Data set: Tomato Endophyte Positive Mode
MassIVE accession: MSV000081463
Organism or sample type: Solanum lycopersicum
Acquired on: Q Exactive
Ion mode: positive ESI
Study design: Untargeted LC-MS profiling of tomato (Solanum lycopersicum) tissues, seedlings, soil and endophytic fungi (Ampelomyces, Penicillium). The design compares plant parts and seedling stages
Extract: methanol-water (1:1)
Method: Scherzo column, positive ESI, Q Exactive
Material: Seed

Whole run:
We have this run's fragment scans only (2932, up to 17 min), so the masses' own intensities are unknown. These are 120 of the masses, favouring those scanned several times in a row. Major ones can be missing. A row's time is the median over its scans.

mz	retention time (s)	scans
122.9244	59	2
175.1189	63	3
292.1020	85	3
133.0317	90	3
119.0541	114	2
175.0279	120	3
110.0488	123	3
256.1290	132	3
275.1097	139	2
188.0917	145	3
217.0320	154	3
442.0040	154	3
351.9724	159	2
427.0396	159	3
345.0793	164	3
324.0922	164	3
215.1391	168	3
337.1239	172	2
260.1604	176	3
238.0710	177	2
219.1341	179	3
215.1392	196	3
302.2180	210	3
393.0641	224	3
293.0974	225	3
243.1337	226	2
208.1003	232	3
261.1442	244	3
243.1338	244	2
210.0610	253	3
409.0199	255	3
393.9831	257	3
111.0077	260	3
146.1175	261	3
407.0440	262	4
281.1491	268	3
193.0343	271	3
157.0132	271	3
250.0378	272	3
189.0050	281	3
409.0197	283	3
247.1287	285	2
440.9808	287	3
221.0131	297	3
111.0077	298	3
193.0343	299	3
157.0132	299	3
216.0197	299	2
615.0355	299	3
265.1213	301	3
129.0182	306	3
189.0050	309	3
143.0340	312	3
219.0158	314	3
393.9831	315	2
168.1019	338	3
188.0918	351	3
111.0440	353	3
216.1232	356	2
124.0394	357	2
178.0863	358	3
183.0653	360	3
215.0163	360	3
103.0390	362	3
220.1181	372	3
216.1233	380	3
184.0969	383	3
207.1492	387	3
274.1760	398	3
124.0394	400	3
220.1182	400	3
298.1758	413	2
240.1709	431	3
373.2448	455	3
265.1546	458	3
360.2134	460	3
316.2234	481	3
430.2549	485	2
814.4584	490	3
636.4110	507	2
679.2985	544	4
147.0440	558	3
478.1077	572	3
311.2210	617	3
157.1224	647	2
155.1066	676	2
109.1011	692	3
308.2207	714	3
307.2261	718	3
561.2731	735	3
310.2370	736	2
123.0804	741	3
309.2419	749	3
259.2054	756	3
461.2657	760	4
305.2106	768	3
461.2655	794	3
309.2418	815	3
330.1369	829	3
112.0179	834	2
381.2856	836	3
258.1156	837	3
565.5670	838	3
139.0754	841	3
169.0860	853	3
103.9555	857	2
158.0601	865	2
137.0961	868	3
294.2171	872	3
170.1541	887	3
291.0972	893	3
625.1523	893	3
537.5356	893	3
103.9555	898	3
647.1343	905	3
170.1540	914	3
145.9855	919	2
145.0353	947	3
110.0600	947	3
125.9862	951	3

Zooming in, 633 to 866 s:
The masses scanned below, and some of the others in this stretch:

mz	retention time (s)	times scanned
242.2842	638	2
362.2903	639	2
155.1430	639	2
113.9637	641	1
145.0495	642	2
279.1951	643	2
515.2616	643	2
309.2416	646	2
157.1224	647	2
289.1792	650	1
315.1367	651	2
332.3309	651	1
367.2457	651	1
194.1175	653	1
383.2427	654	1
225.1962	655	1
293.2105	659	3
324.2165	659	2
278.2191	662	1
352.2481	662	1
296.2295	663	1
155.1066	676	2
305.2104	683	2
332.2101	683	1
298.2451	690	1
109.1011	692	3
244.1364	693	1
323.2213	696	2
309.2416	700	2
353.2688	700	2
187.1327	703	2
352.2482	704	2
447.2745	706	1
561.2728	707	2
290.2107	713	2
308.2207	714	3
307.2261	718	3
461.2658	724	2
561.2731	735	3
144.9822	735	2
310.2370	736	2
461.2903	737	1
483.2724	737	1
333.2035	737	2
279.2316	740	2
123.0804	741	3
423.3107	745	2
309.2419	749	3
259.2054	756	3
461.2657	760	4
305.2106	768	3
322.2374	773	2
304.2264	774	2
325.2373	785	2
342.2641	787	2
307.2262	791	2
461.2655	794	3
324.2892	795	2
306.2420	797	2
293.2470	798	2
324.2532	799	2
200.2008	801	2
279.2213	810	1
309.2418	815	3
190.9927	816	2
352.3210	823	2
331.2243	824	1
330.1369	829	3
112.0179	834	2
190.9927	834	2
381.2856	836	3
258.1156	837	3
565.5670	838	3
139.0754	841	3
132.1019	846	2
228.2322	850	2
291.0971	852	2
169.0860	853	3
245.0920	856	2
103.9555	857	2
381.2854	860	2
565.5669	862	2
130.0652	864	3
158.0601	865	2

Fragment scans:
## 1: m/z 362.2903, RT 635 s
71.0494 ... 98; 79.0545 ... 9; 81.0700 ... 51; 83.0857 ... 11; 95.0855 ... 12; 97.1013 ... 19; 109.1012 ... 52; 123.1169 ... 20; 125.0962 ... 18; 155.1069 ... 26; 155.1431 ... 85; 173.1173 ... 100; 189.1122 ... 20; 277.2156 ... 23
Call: A weak lead: FA 19:1;O3, C19H36O5, [M+NH4]+.
Annotated peaks:
71.0494 C4H7O+
79.0545 C6H7+
81.0700 C6H9+
83.0857 C6H11+
95.0855 C7H11+
97.1013 C7H13+
109.1012 C8H13+
123.1169 C9H15+
125.0962 C8H13O+
155.1069 C9H15O2+
155.1431 C10H19O+
173.1173 C9H17O3+
189.1122 C9H17O4+
277.2156 C18H29O2+

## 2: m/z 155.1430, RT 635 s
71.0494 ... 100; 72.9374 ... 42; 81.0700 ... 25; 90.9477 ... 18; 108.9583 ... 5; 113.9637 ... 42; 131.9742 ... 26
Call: Ion C10H19O+, likely [M+H]+ of C10H18O; structure open. Much of the strong signal is not assigned to this ion.

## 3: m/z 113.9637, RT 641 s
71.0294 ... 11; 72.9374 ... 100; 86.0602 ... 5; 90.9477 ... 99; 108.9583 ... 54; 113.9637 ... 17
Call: Reads as iron adduct ion (FeC2H4NO+).

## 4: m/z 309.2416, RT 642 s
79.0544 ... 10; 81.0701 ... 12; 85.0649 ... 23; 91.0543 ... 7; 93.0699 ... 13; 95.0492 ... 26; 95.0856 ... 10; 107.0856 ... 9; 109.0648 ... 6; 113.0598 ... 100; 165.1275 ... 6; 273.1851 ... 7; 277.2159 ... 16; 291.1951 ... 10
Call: Composition C19H33O3+; not identified further. A better scan would help confirm this.
Annotated peaks:
79.0544 C6H7+
81.0701 C6H9+
85.0649 C5H9O+
91.0543 C7H7+
93.0699 C7H9+
95.0492 C6H7O+
95.0856 C7H11+
107.0856 C8H11+
109.0648 C7H9O+
113.0598 C6H9O2+
165.1275 C11H17O+
277.2159 C18H29O2+

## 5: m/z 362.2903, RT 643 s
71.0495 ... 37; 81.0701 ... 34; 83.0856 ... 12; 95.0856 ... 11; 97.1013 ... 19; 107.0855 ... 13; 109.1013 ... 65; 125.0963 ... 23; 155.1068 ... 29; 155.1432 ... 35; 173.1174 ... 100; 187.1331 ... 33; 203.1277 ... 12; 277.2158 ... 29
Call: A weak lead: FA 19:1;O3, C19H36O5, [M+NH4]+.
Annotated peaks:
71.0495 C4H7O+
81.0701 C6H9+
83.0856 C6H11+
95.0856 C7H11+
97.1013 C7H13+
107.0855 C8H11+
109.1013 C8H13+
125.0963 C8H13O+
155.1068 C9H15O2+
155.1432 C10H19O+
173.1174 C9H17O3+
187.1331 C10H19O3+
203.1277 C10H19O4+
277.2158 C18H29O2+

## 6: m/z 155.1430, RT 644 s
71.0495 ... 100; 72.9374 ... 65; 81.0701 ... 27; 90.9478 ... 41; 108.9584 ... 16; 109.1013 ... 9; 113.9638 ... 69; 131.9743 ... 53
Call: Ion C10H19O+, likely [M+H]+ of C10H18O; structure open. Much of the strong signal is not assigned to this ion.

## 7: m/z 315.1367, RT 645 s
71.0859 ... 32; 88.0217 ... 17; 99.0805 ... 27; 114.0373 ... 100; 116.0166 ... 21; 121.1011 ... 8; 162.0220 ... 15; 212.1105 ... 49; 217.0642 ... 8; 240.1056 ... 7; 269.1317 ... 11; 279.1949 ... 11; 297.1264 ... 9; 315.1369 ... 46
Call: Losses from the precursor: CH2O2 to 269.1317. Tentative formulas, best first: C14H23N2O4S+, score 0.86. Top candidate: [M+H]+ of C14H22N2O4S. If C14H23N2O4S+: fragments: 297.1264 C14H21N2O3S+, 269.1317 C13H21N2O2S+, 240.1056 C12H18NO2S+, 217.0642 C8H13N2O3S+, 212.1105 C11H18NOS+, 162.0220 C5H8NO3S+, 121.1011 C9H13+, 116.0166 C4H6NOS+, 114.0373 C5H8NS+, 99.0805 C6H11O+, 88.0217 C3H6NS+, 71.0859 C5H11+.

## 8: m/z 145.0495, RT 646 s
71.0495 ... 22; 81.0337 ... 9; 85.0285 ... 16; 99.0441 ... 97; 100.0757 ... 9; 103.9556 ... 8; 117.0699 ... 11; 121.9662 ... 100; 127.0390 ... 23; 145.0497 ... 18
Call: Composition C6H9O4+; not identified further.
Annotated peaks:
71.0495 C4H7O+
81.0337 C5H5O+
85.0285 C4H5O2+
99.0441 C5H7O2+
127.0390 C6H7O3+
145.0497 precursor

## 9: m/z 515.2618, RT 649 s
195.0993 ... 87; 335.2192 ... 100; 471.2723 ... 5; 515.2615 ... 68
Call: Ion C27H40NaO8+, likely [M+Na]+ of C27H40O8; structure open.
Annotated peaks:
195.0993 C9H16NaO3+
335.2192 C18H32NaO4+
471.2723 C26H40NaO6+
515.2615 precursor

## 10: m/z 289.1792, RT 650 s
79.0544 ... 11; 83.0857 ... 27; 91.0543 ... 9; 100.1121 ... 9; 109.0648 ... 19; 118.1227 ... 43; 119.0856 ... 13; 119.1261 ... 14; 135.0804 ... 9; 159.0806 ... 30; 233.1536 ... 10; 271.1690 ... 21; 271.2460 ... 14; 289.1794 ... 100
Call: Best ion formula, uncertain: C18H25O3+.
Annotated peaks:
79.0544 C6H7+
83.0857 C6H11+
91.0543 C7H7+
109.0648 C7H9O+
119.0856 C9H11+
135.0804 C9H11O+
159.0806 C11H11O+
233.1536 C15H21O2+
271.1690 C18H23O2+
289.1794 precursor

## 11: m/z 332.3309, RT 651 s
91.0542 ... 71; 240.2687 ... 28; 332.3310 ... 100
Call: [M]+ of C23H42N; a weak lead is Benzyl-dimethyl-tetradecylammonium, CCCCCCCCCCCCCC[N+](C)(C)Cc1ccccc1 or something close to it. Class: Benzene and substituted derivatives.
Annotated peaks:
91.0542 C7H7+
240.2687 C16H34N+
332.3310 precursor

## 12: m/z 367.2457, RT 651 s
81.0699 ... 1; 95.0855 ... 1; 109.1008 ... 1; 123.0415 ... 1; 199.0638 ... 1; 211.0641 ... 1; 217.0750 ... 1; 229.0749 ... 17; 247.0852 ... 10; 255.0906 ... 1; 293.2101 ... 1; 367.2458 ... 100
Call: Best ion formula, uncertain: C19H36NaO5+. This ion alone may not settle the call.

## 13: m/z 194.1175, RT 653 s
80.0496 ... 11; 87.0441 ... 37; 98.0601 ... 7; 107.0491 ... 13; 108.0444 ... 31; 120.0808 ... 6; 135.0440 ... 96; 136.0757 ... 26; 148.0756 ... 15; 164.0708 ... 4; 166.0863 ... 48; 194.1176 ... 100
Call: Ion C11H16NO2+, likely [M+H]+ of C11H15NO2; structure open.
Structure candidates, most likely first:
isoproterenol, CC(C)NCC(O)c1ccc(O)c(O)c1 as [M+H-H2O]+, p=5%
2-phenyl-2-(propylamino)acetic acid, CCCNC(C(=O)O)c1ccccc1 as [M+H]+, p=5%
2-phenyl-2-(propan-2-ylamino)acetic acid, CC(C)NC(C(=O)O)c1ccccc1 as [M+H]+, p=3%
not listed, p=87%
Annotated peaks:
80.0496 C5H6N+
87.0441 C4H7O2+
98.0601 C5H8NO+
107.0491 C7H7O+
108.0444 C6H6NO+
120.0808 C8H10N+
135.0440 C8H7O2+
136.0757 C8H10NO+
148.0756 C9H10NO+
164.0708 C9H10NO2+
166.0863 C9H12NO2+
194.1176 precursor

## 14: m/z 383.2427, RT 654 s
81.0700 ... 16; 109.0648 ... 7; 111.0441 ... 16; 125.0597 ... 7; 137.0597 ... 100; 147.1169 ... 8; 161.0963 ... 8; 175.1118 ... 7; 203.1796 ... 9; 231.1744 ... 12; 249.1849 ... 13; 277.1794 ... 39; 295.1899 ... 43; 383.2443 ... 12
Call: Ion C21H35O6+, likely [M+H]+ of C21H34O6; structure open.
Annotated peaks:
81.0700 C6H9+
109.0648 C7H9O+
111.0441 C6H7O2+
125.0597 C7H9O2+
137.0597 C8H9O2+
147.1169 C11H15+
161.0963 C11H13O+
175.1118 C12H15O+
203.1796 C15H23+
231.1744 C16H23O+
249.1849 C16H25O2+
277.1794 C17H25O3+
295.1899 C17H27O4+
383.2443 precursor

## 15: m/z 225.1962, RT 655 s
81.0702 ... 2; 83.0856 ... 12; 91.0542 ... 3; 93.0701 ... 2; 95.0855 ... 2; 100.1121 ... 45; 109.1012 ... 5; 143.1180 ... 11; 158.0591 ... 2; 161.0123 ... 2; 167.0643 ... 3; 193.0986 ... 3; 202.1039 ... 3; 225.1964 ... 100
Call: [M+H]+ of C13H24N2O; best candidate, uncertain: Dicyclohexylurea, O=C(NC1CCCCC1)NC1CCCCC1.
Structure candidates for C13H24N2O [M+H]+, most likely first:
Dicyclohexylurea, O=C(NC1CCCCC1)NC1CCCCC1, p=68%
not listed, p=32%
Annotated peaks:
81.0702 C6H9+
83.0856 C6H11+
91.0542 C7H7+
93.0701 C7H9+
95.0855 C7H11+
100.1121 C6H14N+
109.1012 C8H13+
143.1180 C7H15N2O+
225.1964 precursor

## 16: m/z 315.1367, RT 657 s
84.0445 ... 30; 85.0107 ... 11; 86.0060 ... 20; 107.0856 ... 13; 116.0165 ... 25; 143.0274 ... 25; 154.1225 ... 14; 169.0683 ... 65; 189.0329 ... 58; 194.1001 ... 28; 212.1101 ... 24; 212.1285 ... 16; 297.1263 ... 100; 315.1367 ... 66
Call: Losses from the precursor: H2O to 297.1263. Tentative formulas, best first: C14H23N2O4S+, score 0.82. Top candidate: [M+H]+ of C14H22N2O4S. If C14H23N2O4S+: peaks explained: 297.1263 C14H21N2O3S+, 212.1285 C11H18NO3+, 212.1101 C11H18NOS+, 194.1001 C11H16NS+, 189.0329 C6H9N2O3S+, 169.0683 C9H13OS+, 154.1225 C9H16NO+, 143.0274 C5H7N2OS+, 116.0165 C4H6NOS+, 107.0856 C8H11+, 86.0060 C3H4NS+, 85.0107 C4H5S+, 84.0445 C4H6NO+.

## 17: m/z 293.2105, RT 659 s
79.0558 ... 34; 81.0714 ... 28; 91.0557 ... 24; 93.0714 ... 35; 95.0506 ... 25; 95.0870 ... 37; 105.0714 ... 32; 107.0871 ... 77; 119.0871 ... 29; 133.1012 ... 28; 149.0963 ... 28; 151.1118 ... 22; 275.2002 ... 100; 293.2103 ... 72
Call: Composition C18H29O3+; not identified further. A better scan would help confirm this.

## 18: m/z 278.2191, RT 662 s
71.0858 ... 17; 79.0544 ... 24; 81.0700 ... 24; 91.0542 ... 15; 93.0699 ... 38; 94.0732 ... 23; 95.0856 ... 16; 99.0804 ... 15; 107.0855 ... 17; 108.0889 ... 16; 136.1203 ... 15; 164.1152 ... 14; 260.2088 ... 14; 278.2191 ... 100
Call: Composition C18H29O2+; not identified further. What was isolated is the M+1 isotope of that ion.

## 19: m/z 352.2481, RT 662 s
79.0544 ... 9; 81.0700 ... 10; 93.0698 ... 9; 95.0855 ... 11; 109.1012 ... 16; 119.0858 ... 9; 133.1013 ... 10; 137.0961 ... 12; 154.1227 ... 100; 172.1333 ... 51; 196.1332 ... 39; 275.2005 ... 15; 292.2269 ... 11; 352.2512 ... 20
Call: Composition C20H34NO4+; not identified further. A better scan would help confirm this.
Annotated peaks:
79.0544 C6H7+
81.0700 C6H9+
93.0698 C7H9+
95.0855 C7H11+
109.1012 C8H13+
119.0858 C9H11+
133.1013 C10H13+
137.0961 C9H13O+
154.1227 C9H16NO+
172.1333 C9H18NO2+
196.1332 C11H18NO2+
275.2005 C18H27O2+
292.2269 C18H30NO2+
352.2512 precursor

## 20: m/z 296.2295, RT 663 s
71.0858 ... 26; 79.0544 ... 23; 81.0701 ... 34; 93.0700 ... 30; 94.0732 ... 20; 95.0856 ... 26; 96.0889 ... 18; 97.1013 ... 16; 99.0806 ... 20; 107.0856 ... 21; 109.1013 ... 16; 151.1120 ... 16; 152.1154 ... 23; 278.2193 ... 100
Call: Composition C18H31O3+; not identified further. What was isolated is the M+1 isotope of that ion.

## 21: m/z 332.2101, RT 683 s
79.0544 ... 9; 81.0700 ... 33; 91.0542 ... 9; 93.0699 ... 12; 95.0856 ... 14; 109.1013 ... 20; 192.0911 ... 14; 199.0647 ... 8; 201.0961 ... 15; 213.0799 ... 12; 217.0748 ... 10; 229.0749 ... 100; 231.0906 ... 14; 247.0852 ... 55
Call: Low-mass fragments fit 109.1013 C8H13+, 95.0856 C7H11+, 93.0699 C7H9+, 91.0542 C7H7+, 81.0700 C6H9+, 79.0544 C6H7+.

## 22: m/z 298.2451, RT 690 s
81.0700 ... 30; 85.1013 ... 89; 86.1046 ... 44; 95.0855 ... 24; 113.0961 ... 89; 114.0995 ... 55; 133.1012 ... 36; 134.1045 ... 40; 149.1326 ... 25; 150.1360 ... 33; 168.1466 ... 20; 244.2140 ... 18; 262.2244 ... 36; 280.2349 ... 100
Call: Best ion formula, uncertain: C18H33O3+. What was isolated is the M+1 isotope of that ion.

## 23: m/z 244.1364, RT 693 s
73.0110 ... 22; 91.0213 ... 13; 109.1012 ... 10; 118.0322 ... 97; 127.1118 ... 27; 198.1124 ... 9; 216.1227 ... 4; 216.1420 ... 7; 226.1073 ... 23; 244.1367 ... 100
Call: Best ion formula, uncertain: C12H22NO2S+.
Structure candidates for C12H21NO2S [M+H]+, most likely first:
N-[(3S)-2-oxothiolan-3-yl]octanamide, CCCCCCCC(=O)NC1CCSC1=O, p=28%
not listed, p=72%
Annotated peaks:
73.0110 C3H5S+
91.0213 C3H7OS+
109.1012 C8H13+
118.0322 C4H8NOS+
127.1118 C8H15O+
216.1420 C11H22NOS+
244.1367 precursor

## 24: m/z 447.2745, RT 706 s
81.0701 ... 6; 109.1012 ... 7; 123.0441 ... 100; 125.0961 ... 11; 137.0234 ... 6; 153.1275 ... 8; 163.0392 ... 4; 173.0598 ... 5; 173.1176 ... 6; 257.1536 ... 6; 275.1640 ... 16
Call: Ion C26H39O6+, likely [M+H]+ of C26H38O6; structure open.
Annotated peaks:
81.0701 C6H9+
109.1012 C8H13+
123.0441 C7H7O2+
125.0961 C8H13O+
137.0234 C7H5O3+
153.1275 C10H17O+
163.0392 C9H7O3+
173.0598 C11H9O2+
173.1176 C9H17O3+
257.1536 C17H21O2+
275.1640 C17H23O3+

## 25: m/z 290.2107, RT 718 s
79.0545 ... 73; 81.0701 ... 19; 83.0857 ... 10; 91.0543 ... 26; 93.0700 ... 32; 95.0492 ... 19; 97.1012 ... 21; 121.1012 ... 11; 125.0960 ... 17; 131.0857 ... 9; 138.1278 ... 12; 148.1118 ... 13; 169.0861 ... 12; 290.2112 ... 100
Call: Best ion formula, uncertain: C18H28NO2+.
Annotated peaks:
79.0545 C6H7+
81.0701 C6H9+
83.0857 C6H11+
91.0543 C7H7+
93.0700 C7H9+
95.0492 C6H7O+
97.1012 C7H13+
121.1012 C9H13+
125.0960 C8H13O+
131.0857 C10H11+
138.1278 C9H16N+
148.1118 C10H14N+
290.2112 precursor

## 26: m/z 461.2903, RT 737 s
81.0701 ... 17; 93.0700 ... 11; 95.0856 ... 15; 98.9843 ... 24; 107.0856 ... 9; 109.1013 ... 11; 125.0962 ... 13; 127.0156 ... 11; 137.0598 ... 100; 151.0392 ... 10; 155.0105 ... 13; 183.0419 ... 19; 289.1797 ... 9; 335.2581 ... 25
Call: Best ion formula, uncertain: C27H41O6+.
Annotated peaks:
81.0701 C6H9+
93.0700 C7H9+
95.0856 C7H11+
107.0856 C8H11+
109.1013 C8H13+
125.0962 C8H13O+
137.0598 C8H9O2+
151.0392 C8H7O3+
289.1797 C18H25O3+
335.2581 C21H35O3+

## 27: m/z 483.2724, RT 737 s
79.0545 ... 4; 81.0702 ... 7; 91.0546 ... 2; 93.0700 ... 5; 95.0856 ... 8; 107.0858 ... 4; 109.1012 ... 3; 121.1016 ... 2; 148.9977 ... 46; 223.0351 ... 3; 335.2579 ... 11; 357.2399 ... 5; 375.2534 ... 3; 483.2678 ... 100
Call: Low-mass fragments fit 109.1012 C8H13+, 107.0858 C8H11+, 95.0856 C7H11+, 93.0700 C7H9+, 81.0702 C6H9+, 79.0545 C6H7+.

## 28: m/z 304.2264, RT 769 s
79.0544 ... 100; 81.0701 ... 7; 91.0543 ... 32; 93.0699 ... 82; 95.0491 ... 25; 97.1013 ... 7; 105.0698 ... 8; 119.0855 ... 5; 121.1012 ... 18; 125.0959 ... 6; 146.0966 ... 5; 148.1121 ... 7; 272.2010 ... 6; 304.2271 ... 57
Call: Best ion formula, uncertain: C19H30NO2+.
Annotated peaks:
79.0544 C6H7+
81.0701 C6H9+
91.0543 C7H7+
93.0699 C7H9+
95.0491 C6H7O+
97.1013 C7H13+
105.0698 C8H9+
119.0855 C9H11+
121.1012 C9H13+
125.0959 C8H13O+
146.0966 C10H12N+
148.1121 C10H14N+
272.2010 C18H26NO+
304.2271 precursor

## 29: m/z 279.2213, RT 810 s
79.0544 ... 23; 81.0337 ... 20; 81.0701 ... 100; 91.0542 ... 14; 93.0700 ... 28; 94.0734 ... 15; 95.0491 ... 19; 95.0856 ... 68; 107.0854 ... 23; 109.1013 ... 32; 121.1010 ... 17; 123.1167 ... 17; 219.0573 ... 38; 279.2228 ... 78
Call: Low-mass fragments fit 79.0544 C6H7+.

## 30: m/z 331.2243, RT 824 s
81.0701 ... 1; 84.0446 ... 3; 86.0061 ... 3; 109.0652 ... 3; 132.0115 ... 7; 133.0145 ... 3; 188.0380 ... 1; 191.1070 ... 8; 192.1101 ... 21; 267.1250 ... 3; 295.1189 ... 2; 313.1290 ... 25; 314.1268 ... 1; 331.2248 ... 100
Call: Best ion formula, uncertain: C19H32NaO3+. This ion alone may not settle the call.

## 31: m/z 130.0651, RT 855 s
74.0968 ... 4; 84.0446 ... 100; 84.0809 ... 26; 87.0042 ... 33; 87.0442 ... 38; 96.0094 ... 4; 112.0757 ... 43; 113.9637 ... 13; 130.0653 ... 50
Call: Unassigned.

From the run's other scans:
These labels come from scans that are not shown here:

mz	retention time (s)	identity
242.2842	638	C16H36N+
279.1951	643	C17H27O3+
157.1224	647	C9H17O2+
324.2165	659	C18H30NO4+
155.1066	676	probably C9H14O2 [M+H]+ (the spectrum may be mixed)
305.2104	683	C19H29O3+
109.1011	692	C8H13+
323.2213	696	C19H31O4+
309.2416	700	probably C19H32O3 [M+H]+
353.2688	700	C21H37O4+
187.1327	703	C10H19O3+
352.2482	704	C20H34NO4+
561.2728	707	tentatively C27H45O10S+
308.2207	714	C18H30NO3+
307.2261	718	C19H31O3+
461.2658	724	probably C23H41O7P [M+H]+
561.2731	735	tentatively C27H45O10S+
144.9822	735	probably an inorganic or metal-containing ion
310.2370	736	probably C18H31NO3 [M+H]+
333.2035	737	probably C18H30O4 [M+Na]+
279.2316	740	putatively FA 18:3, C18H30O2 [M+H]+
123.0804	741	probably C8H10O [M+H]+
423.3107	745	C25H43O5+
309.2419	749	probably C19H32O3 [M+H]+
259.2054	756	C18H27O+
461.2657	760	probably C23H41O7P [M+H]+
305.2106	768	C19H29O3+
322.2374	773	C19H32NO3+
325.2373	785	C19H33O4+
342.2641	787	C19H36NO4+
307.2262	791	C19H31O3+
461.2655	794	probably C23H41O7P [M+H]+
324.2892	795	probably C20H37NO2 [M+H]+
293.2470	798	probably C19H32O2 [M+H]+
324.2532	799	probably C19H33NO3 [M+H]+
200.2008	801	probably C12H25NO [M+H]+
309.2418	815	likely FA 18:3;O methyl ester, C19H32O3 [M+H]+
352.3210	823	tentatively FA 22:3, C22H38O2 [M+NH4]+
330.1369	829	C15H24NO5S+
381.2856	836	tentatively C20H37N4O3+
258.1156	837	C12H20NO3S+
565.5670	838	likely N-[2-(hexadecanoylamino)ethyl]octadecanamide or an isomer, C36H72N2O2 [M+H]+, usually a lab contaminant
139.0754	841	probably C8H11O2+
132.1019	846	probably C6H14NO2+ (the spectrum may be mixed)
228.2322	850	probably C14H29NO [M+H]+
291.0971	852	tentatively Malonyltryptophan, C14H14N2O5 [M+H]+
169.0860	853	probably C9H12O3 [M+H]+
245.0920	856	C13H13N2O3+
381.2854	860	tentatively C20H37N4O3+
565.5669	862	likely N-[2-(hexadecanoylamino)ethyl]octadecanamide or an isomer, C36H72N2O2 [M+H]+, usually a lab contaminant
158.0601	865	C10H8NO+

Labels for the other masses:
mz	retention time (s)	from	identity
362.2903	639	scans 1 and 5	tentatively FA 19:1;O3, C19H36O5 [M+NH4]+
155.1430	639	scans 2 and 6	probably C10H18O [M+H]+ (the spectrum may be mixed)
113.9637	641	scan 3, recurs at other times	probably an iron adduct ion (perhaps background, or a peak's tail)
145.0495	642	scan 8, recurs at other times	C6H9O4+ (perhaps background, or a peak's tail)
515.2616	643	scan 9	probably C27H40O8 [M+Na]+
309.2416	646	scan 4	probably C19H33O3+
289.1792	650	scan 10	tentatively C18H25O3+
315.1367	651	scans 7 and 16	unknown
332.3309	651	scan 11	tentatively Benzyl-dimethyl-tetradecylammonium or an isomer, C23H42N [M]+, usually a lab contaminant
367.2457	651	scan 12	tentatively C19H36NaO5+
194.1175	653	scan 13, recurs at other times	probably C11H15NO2 [M+H]+ (perhaps background, or a peak's tail)
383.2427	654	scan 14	probably C21H34O6 [M+H]+
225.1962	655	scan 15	tentatively Dicyclohexylurea, C13H24N2O [M+H]+, usually a lab contaminant
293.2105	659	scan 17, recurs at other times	probably C18H29O3+ (perhaps background, or a peak's tail)
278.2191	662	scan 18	perhaps an isotope peak of C18H29O2+
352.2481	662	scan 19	probably C20H34NO4+
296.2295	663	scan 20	perhaps an isotope peak of C18H31O3+
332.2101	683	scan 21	unknown
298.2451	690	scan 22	perhaps an isotope peak of C18H33O3+
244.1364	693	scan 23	tentatively C12H22NO2S+
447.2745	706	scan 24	probably C26H38O6 [M+H]+
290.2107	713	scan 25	tentatively C18H28NO2+
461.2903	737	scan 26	tentatively C27H41O6+
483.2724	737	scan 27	unknown
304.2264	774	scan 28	tentatively C19H30NO2+
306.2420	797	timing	probably [M+H-H2O]+ of the molecule that gives 324.2532 (C19H33NO3)
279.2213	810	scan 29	unknown
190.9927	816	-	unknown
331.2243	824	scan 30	tentatively C19H32NaO3+
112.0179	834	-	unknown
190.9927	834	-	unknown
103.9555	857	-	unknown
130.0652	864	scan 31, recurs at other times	unknown (perhaps background, or a peak's tail)

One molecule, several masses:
- At 799 s, 2 masses probably come from one molecule, C19H33NO3: 324.2532 [M+H]+ and 306.2420 [M+H-H2O]+.